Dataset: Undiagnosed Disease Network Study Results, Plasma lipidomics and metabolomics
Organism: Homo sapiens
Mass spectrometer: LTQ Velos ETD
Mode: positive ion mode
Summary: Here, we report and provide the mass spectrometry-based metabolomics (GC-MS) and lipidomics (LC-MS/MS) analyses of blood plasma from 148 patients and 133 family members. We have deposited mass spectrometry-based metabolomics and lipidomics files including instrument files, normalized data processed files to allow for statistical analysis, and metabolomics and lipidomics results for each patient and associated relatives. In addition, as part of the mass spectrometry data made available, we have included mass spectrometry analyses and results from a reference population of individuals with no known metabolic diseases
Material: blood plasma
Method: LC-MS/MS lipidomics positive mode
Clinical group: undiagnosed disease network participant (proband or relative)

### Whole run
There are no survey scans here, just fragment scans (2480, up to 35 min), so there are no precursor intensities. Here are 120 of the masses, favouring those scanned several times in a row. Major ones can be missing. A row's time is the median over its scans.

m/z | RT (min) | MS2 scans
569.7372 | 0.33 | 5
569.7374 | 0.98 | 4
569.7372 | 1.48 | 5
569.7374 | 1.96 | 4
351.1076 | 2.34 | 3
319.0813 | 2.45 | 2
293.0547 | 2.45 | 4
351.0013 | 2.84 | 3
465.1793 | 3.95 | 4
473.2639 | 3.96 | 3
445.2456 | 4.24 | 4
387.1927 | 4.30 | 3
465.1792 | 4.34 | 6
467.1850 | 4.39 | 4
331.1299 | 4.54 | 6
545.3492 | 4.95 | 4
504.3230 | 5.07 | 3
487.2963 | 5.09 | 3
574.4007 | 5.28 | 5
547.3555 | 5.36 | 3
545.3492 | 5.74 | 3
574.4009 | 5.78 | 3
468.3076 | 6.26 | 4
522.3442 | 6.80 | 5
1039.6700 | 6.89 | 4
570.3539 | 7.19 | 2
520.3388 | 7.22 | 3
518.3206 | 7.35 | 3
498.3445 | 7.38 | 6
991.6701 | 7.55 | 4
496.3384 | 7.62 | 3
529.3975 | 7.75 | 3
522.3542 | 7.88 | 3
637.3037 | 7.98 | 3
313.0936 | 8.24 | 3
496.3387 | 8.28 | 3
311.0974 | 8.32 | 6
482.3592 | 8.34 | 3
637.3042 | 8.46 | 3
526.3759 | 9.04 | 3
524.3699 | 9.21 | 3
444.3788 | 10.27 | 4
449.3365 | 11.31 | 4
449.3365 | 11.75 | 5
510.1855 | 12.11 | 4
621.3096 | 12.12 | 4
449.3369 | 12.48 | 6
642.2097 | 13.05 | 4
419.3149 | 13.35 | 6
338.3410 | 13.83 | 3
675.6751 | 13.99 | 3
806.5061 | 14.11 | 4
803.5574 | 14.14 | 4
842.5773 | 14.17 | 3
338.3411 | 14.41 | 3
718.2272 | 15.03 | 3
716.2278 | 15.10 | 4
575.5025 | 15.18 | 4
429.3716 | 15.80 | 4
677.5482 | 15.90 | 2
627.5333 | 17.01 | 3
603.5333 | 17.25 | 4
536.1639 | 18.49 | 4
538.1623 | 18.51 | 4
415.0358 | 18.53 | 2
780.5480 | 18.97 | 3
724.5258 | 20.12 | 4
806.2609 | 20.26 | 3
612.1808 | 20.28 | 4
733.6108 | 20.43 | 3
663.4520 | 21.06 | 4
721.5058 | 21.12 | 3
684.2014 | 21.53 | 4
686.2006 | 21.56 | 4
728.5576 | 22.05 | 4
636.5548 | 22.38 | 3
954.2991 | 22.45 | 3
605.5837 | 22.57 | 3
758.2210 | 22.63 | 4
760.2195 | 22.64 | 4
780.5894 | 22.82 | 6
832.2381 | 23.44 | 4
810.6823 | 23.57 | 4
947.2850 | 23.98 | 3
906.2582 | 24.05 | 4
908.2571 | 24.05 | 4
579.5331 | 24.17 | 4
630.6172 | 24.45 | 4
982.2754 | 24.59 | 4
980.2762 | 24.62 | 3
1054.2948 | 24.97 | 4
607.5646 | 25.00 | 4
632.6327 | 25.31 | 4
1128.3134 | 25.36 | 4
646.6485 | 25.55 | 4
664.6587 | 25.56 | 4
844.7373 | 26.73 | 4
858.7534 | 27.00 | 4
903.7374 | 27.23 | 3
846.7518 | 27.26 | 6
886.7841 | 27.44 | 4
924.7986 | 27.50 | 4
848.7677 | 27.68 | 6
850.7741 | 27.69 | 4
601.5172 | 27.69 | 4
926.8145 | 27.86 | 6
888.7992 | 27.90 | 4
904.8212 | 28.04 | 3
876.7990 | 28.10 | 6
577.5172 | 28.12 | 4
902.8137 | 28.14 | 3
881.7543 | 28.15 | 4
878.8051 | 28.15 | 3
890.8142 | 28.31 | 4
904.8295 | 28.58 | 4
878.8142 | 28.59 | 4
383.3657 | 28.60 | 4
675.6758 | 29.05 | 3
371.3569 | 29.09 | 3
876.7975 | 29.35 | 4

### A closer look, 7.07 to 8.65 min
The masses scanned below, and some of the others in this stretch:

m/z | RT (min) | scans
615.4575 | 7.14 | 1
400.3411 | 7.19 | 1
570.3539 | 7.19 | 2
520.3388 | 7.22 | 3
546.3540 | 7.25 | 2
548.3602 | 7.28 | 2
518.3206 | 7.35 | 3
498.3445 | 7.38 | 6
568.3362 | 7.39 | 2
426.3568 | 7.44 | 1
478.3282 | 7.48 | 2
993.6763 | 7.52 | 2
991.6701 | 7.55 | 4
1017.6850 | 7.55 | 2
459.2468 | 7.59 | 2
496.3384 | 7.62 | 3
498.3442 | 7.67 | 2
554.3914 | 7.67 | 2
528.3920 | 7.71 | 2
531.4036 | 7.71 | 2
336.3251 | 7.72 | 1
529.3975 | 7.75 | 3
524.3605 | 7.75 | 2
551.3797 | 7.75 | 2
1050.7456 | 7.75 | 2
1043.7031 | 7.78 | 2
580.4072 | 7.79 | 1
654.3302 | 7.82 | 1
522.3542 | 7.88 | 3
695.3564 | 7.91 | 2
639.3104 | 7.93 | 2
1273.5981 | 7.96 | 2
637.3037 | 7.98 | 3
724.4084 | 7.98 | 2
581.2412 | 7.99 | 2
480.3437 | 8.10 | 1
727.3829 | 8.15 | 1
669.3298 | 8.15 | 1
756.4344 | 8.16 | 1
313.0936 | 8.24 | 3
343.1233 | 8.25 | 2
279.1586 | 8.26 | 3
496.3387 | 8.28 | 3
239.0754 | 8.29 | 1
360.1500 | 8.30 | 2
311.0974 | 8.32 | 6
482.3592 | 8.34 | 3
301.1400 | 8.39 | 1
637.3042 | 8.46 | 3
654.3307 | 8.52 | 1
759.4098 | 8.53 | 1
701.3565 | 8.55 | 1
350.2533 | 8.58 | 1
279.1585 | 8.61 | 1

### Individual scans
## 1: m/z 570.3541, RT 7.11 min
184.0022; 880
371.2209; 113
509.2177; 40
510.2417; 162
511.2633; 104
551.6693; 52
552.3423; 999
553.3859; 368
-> Best ion formula, uncertain: C30H53NO7P+. This scan alone may not settle the call. Estimated probability 0.76.
Peak assignments:
371.2209 = C19H34NO4P+•
552.3423 = C30H51NO6P+ (H2O lost)

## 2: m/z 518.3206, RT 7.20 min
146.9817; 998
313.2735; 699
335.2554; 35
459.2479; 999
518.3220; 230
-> Tentatively the lipid LPC 16:0 (C24H50NO7P, [M+Na]+). Estimated probability 0.64.
Peak assignments:
146.9817 = C2H5NaO4P+
313.2735 = C19H37O3+
459.2479 = C21H41NaO7P+ (C3H9N lost)
518.3220 = C24H50NNaO7P+ precursor

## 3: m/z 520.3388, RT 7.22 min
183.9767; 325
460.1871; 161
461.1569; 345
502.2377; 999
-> Composition C26H51NO7P+; not identified further. This scan alone may not settle the call. Much of the strong signal is not assigned to this ion.

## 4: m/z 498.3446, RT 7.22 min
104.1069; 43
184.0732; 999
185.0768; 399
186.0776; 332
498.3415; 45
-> Best ion formula, uncertain: C24H51NO7P+. What was isolated is the M+2 isotope of that ion. Estimated probability 0.76.

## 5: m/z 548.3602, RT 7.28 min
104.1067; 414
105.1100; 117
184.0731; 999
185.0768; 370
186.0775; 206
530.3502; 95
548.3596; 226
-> Tentatively the lipid LPC 20:3 (C28H52NO7P, [M+H]+). What was isolated is the M+2 isotope of that ion. Estimated probability 0.63.

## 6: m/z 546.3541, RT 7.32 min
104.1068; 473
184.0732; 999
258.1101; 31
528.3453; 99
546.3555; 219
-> Level 3: LPC 20:3 | C28H52NO7P | [M+H]+.
Peak assignments:
104.1068 = C5H14NO+
184.0732 = C5H15NO4P+
528.3453 = C28H51NO6P+ (H2O lost)
546.3555 = C28H53NO7P+ precursor

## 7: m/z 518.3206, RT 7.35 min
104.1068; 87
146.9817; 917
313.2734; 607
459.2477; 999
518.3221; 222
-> Tentatively the lipid LPC 16:0 (C24H50NO7P, [M+Na]+). Estimated probability 0.64.
Peak assignments:
104.1068 = C5H14NO+
146.9817 = C2H5NaO4P+
313.2734 = C19H37O3+
459.2477 = C21H41NaO7P+ (C3H9N lost)
518.3221 = C24H50NNaO7P+ precursor

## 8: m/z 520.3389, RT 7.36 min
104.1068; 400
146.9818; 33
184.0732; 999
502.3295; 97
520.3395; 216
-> Likely formula C26H50NO7P ([M+H]+, ion C26H51NO7P+). Estimated probability 0.97. Class: Glycerophospholipids.
Peak assignments:
104.1068 = C5H14NO+
184.0732 = C5H15NO4P+
502.3295 = C26H49NO6P+ (H2O lost)
520.3395 = C26H51NO7P+ precursor

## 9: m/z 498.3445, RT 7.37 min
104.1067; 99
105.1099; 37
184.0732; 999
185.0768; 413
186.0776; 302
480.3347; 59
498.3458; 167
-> Best ion formula, uncertain: C24H51NO7P+. Estimated probability 0.86. Class: Glycerophospholipids. What was isolated is the M+2 isotope of that ion.

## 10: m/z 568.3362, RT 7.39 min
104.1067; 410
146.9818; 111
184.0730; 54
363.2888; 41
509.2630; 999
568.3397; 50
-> Likely formula C28H52NO7P ([M+Na]+, ion C28H52NNaO7P+). Estimated probability 0.93. Class: Glycerophospholipids.
Peak assignments:
104.1067 = C5H14NO+
146.9818 = C2H5NaO4P+
363.2888 = C23H39O3+
509.2630 = C25H43NaO7P+ (C3H9N lost)
568.3397 = C28H52NNaO7P+ precursor

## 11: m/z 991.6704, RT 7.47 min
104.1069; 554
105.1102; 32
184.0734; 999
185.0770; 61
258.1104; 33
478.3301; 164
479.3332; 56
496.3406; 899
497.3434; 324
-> Composition C48H101N2O14P2+; not identified further. Estimated probability 0.98. Class: Glycerophospholipids.
Peak assignments:
104.1069 = C5H14NO+
184.0734 = C5H15NO4P+

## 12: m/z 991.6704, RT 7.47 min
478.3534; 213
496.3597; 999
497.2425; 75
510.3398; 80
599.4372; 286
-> Composition C48H101N2O14P2+; not identified further. This scan alone may not settle the call. Estimated probability 0.96.
Peak assignments:
478.3534 = C28H48NO5+

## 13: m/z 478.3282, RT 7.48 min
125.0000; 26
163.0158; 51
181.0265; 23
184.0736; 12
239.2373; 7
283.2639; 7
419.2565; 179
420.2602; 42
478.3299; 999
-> Composition C24H49NO6P+; not identified further. Estimated probability 0.99. Class: Glycerophospholipids.
Peak assignments:
125.0000 = C2H6O4P+
163.0158 = C5H8O4P+
181.0265 = C5H10O5P+
184.0736 = C5H15NO4P+
419.2565 = C21H40O6P+ (C3H9N lost)
478.3299 = C24H49NO6P+ precursor

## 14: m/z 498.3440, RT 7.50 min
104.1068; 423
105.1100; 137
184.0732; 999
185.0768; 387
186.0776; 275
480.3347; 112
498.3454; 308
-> Best ion formula, uncertain: C24H51NO7P+. What was isolated is the M+2 isotope of that ion. Estimated probability 0.64.

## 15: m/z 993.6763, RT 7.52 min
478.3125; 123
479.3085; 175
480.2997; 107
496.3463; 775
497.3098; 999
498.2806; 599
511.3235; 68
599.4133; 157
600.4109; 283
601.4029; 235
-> Best ion formula, uncertain: C48H101N2O14P2+. What was isolated is the M+2 isotope of that ion. Estimated probability 0.74.

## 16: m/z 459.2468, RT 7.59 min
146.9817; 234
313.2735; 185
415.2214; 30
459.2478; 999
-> [M+Na]+ of C21H41O7P; a weak lead is C=COP(=O)(O)OCC(O)COC(=O)CCCCCCCCCCCCCCC or something close to it. Estimated probability 0.51. Class: Glycerophospholipids.
Peak assignments:
146.9817 = C2H5NaO4P+
313.2735 = C19H37O3+ (C2H4NaO4P lost)
415.2214 = C19H37NaO6P+ (C2H4O lost)
459.2478 = C21H41NaO7P+ precursor
Ranked candidates for C21H41O7P [M+Na]+:
C=COP(=O)(O)OCC(O)COC(=O)CCCCCCCCCCCCCCC 0.25
CCCCCCCCCCCCCCCC(=O)OCC(O)COP1(=O)OCCO1 (in silico) 0.10
not listed 0.65

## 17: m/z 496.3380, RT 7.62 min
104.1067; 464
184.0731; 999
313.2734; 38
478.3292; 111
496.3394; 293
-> Lipid: LPC 16:0 (C24H50NO7P, [M+H]+).
Peak assignments:
104.1067 = C5H14NO+
184.0731 = C5H15NO4P+
478.3292 = C24H49NO6P+ (H2O lost)
496.3394 = C24H51NO7P+ precursor

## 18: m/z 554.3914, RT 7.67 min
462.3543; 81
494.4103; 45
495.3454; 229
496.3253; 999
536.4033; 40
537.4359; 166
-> Best ion formula, uncertain: C26H57N3O7P+. This scan alone may not settle the call. Estimated probability 0.71.
Peak assignments:
495.3454 = C25H52O7P+ (CH5N3 lost)

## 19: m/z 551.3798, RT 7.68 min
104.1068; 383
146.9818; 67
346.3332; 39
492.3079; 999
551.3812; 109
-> Losses from the precursor: C3H9N to 492.3079. Low-mass fragments fit 104.1068 C5H14NO+.

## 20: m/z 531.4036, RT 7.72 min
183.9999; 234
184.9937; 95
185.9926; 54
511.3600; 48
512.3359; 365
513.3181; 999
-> Best ion formula, uncertain: C33H55O5+. This scan alone may not settle the call. Much of the strong signal is not assigned to this ion.

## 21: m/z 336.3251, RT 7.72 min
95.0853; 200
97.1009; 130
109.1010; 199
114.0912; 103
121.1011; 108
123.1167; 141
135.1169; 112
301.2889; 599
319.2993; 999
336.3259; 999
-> Tentatively the lipid FA 22:2 amide (C22H41NO, [M+H]+). Estimated probability 0.63.
Peak assignments:
95.0853 = C7H11+
97.1009 = C7H13+
109.1010 = C8H13+
114.0912 = C6H12NO+
121.1011 = C9H13+
123.1167 = C9H15+
135.1169 = C10H15+
301.2889 = C22H37+ (H2O + NH3 lost)
319.2993 = C22H39O+ (NH3 lost)
336.3259 = C22H42NO+ precursor

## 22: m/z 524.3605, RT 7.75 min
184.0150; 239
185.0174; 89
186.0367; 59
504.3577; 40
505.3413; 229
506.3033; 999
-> Composition C26H53NO7P+; not identified further. What was isolated is the M+2 isotope of that ion.

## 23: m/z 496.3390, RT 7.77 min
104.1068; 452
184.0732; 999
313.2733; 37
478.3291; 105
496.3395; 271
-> Fragments are those of a lysophosphatidylcholine. Mass fits LPC 16:0, C24H50NO7P, as [M+H]+.
Peak assignments:
104.1068 = C5H14NO+
184.0732 = C5H15NO4P+
478.3291 = C24H49NO6P+ (H2O lost)
496.3395 = C24H51NO7P+ precursor

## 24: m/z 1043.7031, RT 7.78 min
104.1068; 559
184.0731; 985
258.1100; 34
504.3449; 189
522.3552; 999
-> Composition C52H105N2O14P2+; not identified further. Estimated probability 0.99. Class: Glycerophospholipids.
Peak assignments:
104.1068 = C5H14NO+
184.0731 = C5H15NO4P+

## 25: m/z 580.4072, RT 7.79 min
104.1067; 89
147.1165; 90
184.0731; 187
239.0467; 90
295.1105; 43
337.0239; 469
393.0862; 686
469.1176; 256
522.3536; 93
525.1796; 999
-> Best ion formula, uncertain: C28H59N3O7P+. This scan alone may not settle the call. Much of the strong signal is not assigned to this ion.

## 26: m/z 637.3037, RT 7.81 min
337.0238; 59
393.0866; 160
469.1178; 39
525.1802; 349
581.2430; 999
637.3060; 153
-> Best ion formula, uncertain: C33H51O8P2+. This ion alone may not settle the call. Estimated probability 0.67.
Peak assignments:
337.0238 = C11H15O8P2+
393.0866 = C15H23O8P2+
525.1802 = C25H35O8P2+ (C8H16 lost)
581.2430 = C29H43O8P2+ (C4H8 lost)
637.3060 = C33H51O8P2+ precursor

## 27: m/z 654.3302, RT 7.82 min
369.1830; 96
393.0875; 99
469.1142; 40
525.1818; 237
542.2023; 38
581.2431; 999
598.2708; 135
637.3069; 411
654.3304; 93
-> Best ion formula, uncertain: C33H54NO8P2+. Estimated probability 0.58.
Peak assignments:
369.1830 = C19H30O5P+
393.0875 = C15H23O8P2+
525.1818 = C25H35O8P2+ (C8H19N lost)
581.2431 = C29H43O8P2+ (C4H11N lost)
598.2708 = C29H46NO8P2+ (C4H8 lost)
637.3069 = C33H51O8P2+ (NH3 lost)
654.3304 = C33H54NO8P2+ precursor
Ranked candidates for C33H50O8P2 [M+NH4]+:
CC(C)(C)c1ccc(OP2(=O)OCC3(CO2)COP(=O)(Oc2ccc(C(C)(C)C)cc2C(C)(C)C)OC3)c(C(C)(C)C)c1 0.33
not listed 0.67

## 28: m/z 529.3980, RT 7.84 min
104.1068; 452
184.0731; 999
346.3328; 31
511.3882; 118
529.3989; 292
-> Losses from the precursor: H2O to 511.3882. Candidate ion formulas, none certain: C32H53N2O4+, score 0.83; C25H58N2O7P+, score 0.15. If right, neutral C32H52N2O4, [M+H]+. Assuming C32H53N2O4+: assigned ions: 511.3882 C32H51N2O3+, 104.1068 C5H14NO+.

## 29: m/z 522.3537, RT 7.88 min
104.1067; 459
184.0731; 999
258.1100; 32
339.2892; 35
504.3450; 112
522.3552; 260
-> lysophosphatidylcholine; LPC 18:1; C26H52NO7P; [M+H]+.
Peak assignments:
104.1067 = C5H14NO+
184.0731 = C5H15NO4P+
504.3450 = C26H51NO6P+ (H2O lost)
522.3552 = C26H53NO7P+ precursor

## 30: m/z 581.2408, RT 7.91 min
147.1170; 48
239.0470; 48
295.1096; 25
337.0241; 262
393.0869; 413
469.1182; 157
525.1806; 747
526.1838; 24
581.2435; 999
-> Losses from the precursor: C4H8 to 525.1806. Low-mass fragments fit 147.1170 C11H15+.

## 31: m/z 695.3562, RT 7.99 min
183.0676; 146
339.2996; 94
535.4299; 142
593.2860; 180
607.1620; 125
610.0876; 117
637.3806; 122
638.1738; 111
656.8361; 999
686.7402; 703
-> Best ion formula, uncertain: C35H57N2O8P2+. This ion alone may not settle the call. Much of the strong signal is not assigned to this ion.

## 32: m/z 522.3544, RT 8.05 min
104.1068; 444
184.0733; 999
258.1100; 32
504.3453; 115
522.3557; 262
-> lysophosphatidylcholine; LPC 18:1; C26H52NO7P; [M+H]+.
Peak assignments:
104.1068 = C5H14NO+
184.0733 = C5H15NO4P+
504.3453 = C26H51NO6P+ (H2O lost)
522.3557 = C26H53NO7P+ precursor

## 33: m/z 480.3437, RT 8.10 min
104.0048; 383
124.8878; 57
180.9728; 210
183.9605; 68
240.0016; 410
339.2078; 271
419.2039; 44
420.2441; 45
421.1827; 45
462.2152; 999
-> Best ion formula, uncertain: C24H51NO6P+. This scan alone may not settle the call. Much of the strong signal is not assigned to this ion.

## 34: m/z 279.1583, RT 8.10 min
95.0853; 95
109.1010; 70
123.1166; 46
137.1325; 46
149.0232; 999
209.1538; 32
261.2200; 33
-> [M+H]+ of C16H22O4. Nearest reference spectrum Dibutyl phthalate, CCCCOC(=O)c1ccccc1C(=O)OCCCC; the fit is partial, so an isomer is as likely. Belongs to Benzenoids > Benzene and substituted derivatives.
Peak assignments:
95.0853 = C7H11+ (C9H12O4 lost)
109.1010 = C8H13+ (C8H10O4 lost)
123.1166 = C9H15+ (C7H8O4 lost)
137.1325 = C10H17+ (C6H6O4 lost)
149.0232 = C8H5O3+ (C8H18O lost)

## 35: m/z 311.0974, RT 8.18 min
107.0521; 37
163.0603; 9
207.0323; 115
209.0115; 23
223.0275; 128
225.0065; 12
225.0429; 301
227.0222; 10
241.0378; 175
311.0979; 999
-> Reads as siloxane background ion. Estimated probability 0.95.

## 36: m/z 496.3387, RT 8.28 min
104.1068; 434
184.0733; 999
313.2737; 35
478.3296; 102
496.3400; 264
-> LPC 16:0, C24H50NO7P, [M+H]+; lysophosphatidylcholine by its class-specific fragments.
Peak assignments:
104.1068 = C5H14NO+
184.0733 = C5H15NO4P+
478.3296 = C24H49NO6P+ (H2O lost)
496.3400 = C24H51NO7P+ precursor

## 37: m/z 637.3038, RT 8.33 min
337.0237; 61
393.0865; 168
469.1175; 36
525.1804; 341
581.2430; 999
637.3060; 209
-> Losses from the precursor: C4H8 to 581.2430. Candidate ion formulas, none certain: C27H50NaO15+, score 0.32.

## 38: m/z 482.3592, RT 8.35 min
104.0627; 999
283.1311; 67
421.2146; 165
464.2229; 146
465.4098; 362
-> Likely the lipid LPC O-16:0 (C24H52NO6P, [M+H]+). This scan alone may not settle the call. Estimated probability 0.78.
Peak assignments:
283.1311 = C11H24O6P+ (C13H29N lost)

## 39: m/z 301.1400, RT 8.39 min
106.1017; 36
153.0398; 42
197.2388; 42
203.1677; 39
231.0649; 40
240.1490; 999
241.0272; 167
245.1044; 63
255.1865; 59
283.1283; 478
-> Best ion formula, uncertain: C16H22NaO4+. Estimated probability 0.54.
Peak assignments:
240.1490 = C15H21NaO+•

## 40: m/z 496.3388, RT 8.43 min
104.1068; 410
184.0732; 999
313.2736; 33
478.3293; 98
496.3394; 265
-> LPC 16:0, C24H50NO7P, [M+H]+; lysophosphatidylcholine by its class-specific fragments.
Peak assignments:
104.1068 = C5H14NO+
184.0732 = C5H15NO4P+
478.3293 = C24H49NO6P+ (H2O lost)
496.3394 = C24H51NO7P+ precursor

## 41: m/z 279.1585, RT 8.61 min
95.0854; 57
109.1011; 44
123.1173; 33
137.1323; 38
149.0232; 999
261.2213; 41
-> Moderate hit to Dibutyl phthalate, CCCCOC(=O)c1ccccc1C(=O)OCCCC; C16H22O4 as [M+H]+. The formula is firmer than the structure. (Benzene and substituted derivatives).
Peak assignments:
95.0854 = C7H11+ (C9H12O4 lost)
109.1011 = C8H13+ (C8H10O4 lost)
123.1173 = C9H15+ (C7H8O4 lost)
137.1323 = C10H17+ (C6H6O4 lost)
149.0232 = C8H5O3+ (C8H18O lost)

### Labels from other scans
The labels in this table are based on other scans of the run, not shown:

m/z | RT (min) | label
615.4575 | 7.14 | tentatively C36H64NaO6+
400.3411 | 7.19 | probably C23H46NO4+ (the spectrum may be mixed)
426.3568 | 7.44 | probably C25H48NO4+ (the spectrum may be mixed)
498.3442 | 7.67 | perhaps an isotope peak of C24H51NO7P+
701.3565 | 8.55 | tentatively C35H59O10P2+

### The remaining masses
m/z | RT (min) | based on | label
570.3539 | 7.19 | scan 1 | tentatively C30H53NO7P+
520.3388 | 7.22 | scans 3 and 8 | probably C26H50NO7P [M+H]+
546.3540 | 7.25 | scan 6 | LPC 20:3, C28H52NO7P [M+H]+
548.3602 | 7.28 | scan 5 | perhaps an isotope peak of C28H53NO7P+
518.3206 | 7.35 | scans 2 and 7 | tentatively LPC 16:0, C24H50NO7P [M+Na]+
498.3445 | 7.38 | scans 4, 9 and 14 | perhaps an isotope peak of C24H51NO7P+
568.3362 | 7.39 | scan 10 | probably C28H52NO7P [M+Na]+
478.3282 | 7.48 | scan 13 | C24H49NO6P+
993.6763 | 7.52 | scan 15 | perhaps an isotope peak of C48H101N2O14P2+
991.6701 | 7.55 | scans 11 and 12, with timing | probably [2M+H]+ of the molecule that gives 496.3384 (LPC 16:0)
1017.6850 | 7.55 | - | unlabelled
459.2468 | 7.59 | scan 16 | tentatively C=COP(=O)(O)OCC(O)COC(=O)CCCCCCCCCCCCCCC or an isomer, C21H41O7P [M+Na]+
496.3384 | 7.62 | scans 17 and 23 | LPC 16:0, C24H50NO7P [M+H]+
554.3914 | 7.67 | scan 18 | tentatively C26H57N3O7P+
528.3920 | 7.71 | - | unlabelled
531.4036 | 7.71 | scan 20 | tentatively C33H55O5+ (the spectrum may be mixed)
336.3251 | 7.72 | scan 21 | tentatively FA 22:2 amide, C22H41NO [M+H]+, usually a lab contaminant
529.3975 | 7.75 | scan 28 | unlabelled
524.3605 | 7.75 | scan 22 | perhaps an isotope peak of C26H53NO7P+
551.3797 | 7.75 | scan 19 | unlabelled
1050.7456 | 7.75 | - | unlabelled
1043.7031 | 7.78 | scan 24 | C52H105N2O14P2+
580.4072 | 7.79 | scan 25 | tentatively C28H59N3O7P+ (the spectrum may be mixed)
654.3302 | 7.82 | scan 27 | tentatively C33H54NO8P2+
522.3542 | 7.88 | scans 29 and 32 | LPC 18:1, C26H52NO7P [M+H]+
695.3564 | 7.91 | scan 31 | tentatively C35H57N2O8P2+ (the spectrum may be mixed)
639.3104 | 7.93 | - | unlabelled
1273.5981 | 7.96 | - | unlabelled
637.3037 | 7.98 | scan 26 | tentatively C33H51O8P2+
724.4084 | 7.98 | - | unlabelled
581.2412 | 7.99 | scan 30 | unlabelled
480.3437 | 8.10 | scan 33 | tentatively C24H51NO6P+ (the spectrum may be mixed)
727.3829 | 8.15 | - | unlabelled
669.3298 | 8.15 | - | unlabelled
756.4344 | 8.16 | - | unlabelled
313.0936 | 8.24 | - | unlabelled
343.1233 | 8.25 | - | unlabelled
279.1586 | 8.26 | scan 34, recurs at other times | tentatively Dibutyl phthalate or an isomer, C16H22O4 [M+H]+, usually a lab contaminant (perhaps background, or a peak's tail)
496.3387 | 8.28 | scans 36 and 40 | LPC 16:0, C24H50NO7P [M+H]+
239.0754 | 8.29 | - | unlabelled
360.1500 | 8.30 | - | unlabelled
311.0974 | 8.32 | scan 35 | probably a siloxane background ion
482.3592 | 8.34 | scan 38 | likely LPC O-16:0, C24H52NO6P [M+H]+
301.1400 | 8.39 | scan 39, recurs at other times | tentatively C16H22NaO4+ (perhaps background, or a peak's tail)
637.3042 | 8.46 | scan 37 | unlabelled
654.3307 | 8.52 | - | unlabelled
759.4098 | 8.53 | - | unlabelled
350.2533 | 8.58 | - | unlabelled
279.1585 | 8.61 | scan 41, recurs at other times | tentatively Dibutyl phthalate or an isomer, C16H22O4 [M+H]+, usually a lab contaminant (perhaps background, or a peak's tail)

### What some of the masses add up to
- At 7.62 min, 2 masses probably come from one molecule, LPC 16:0 (C24H50NO7P): 496.3384 [M+H]+ and 991.6701 [2M+H]+.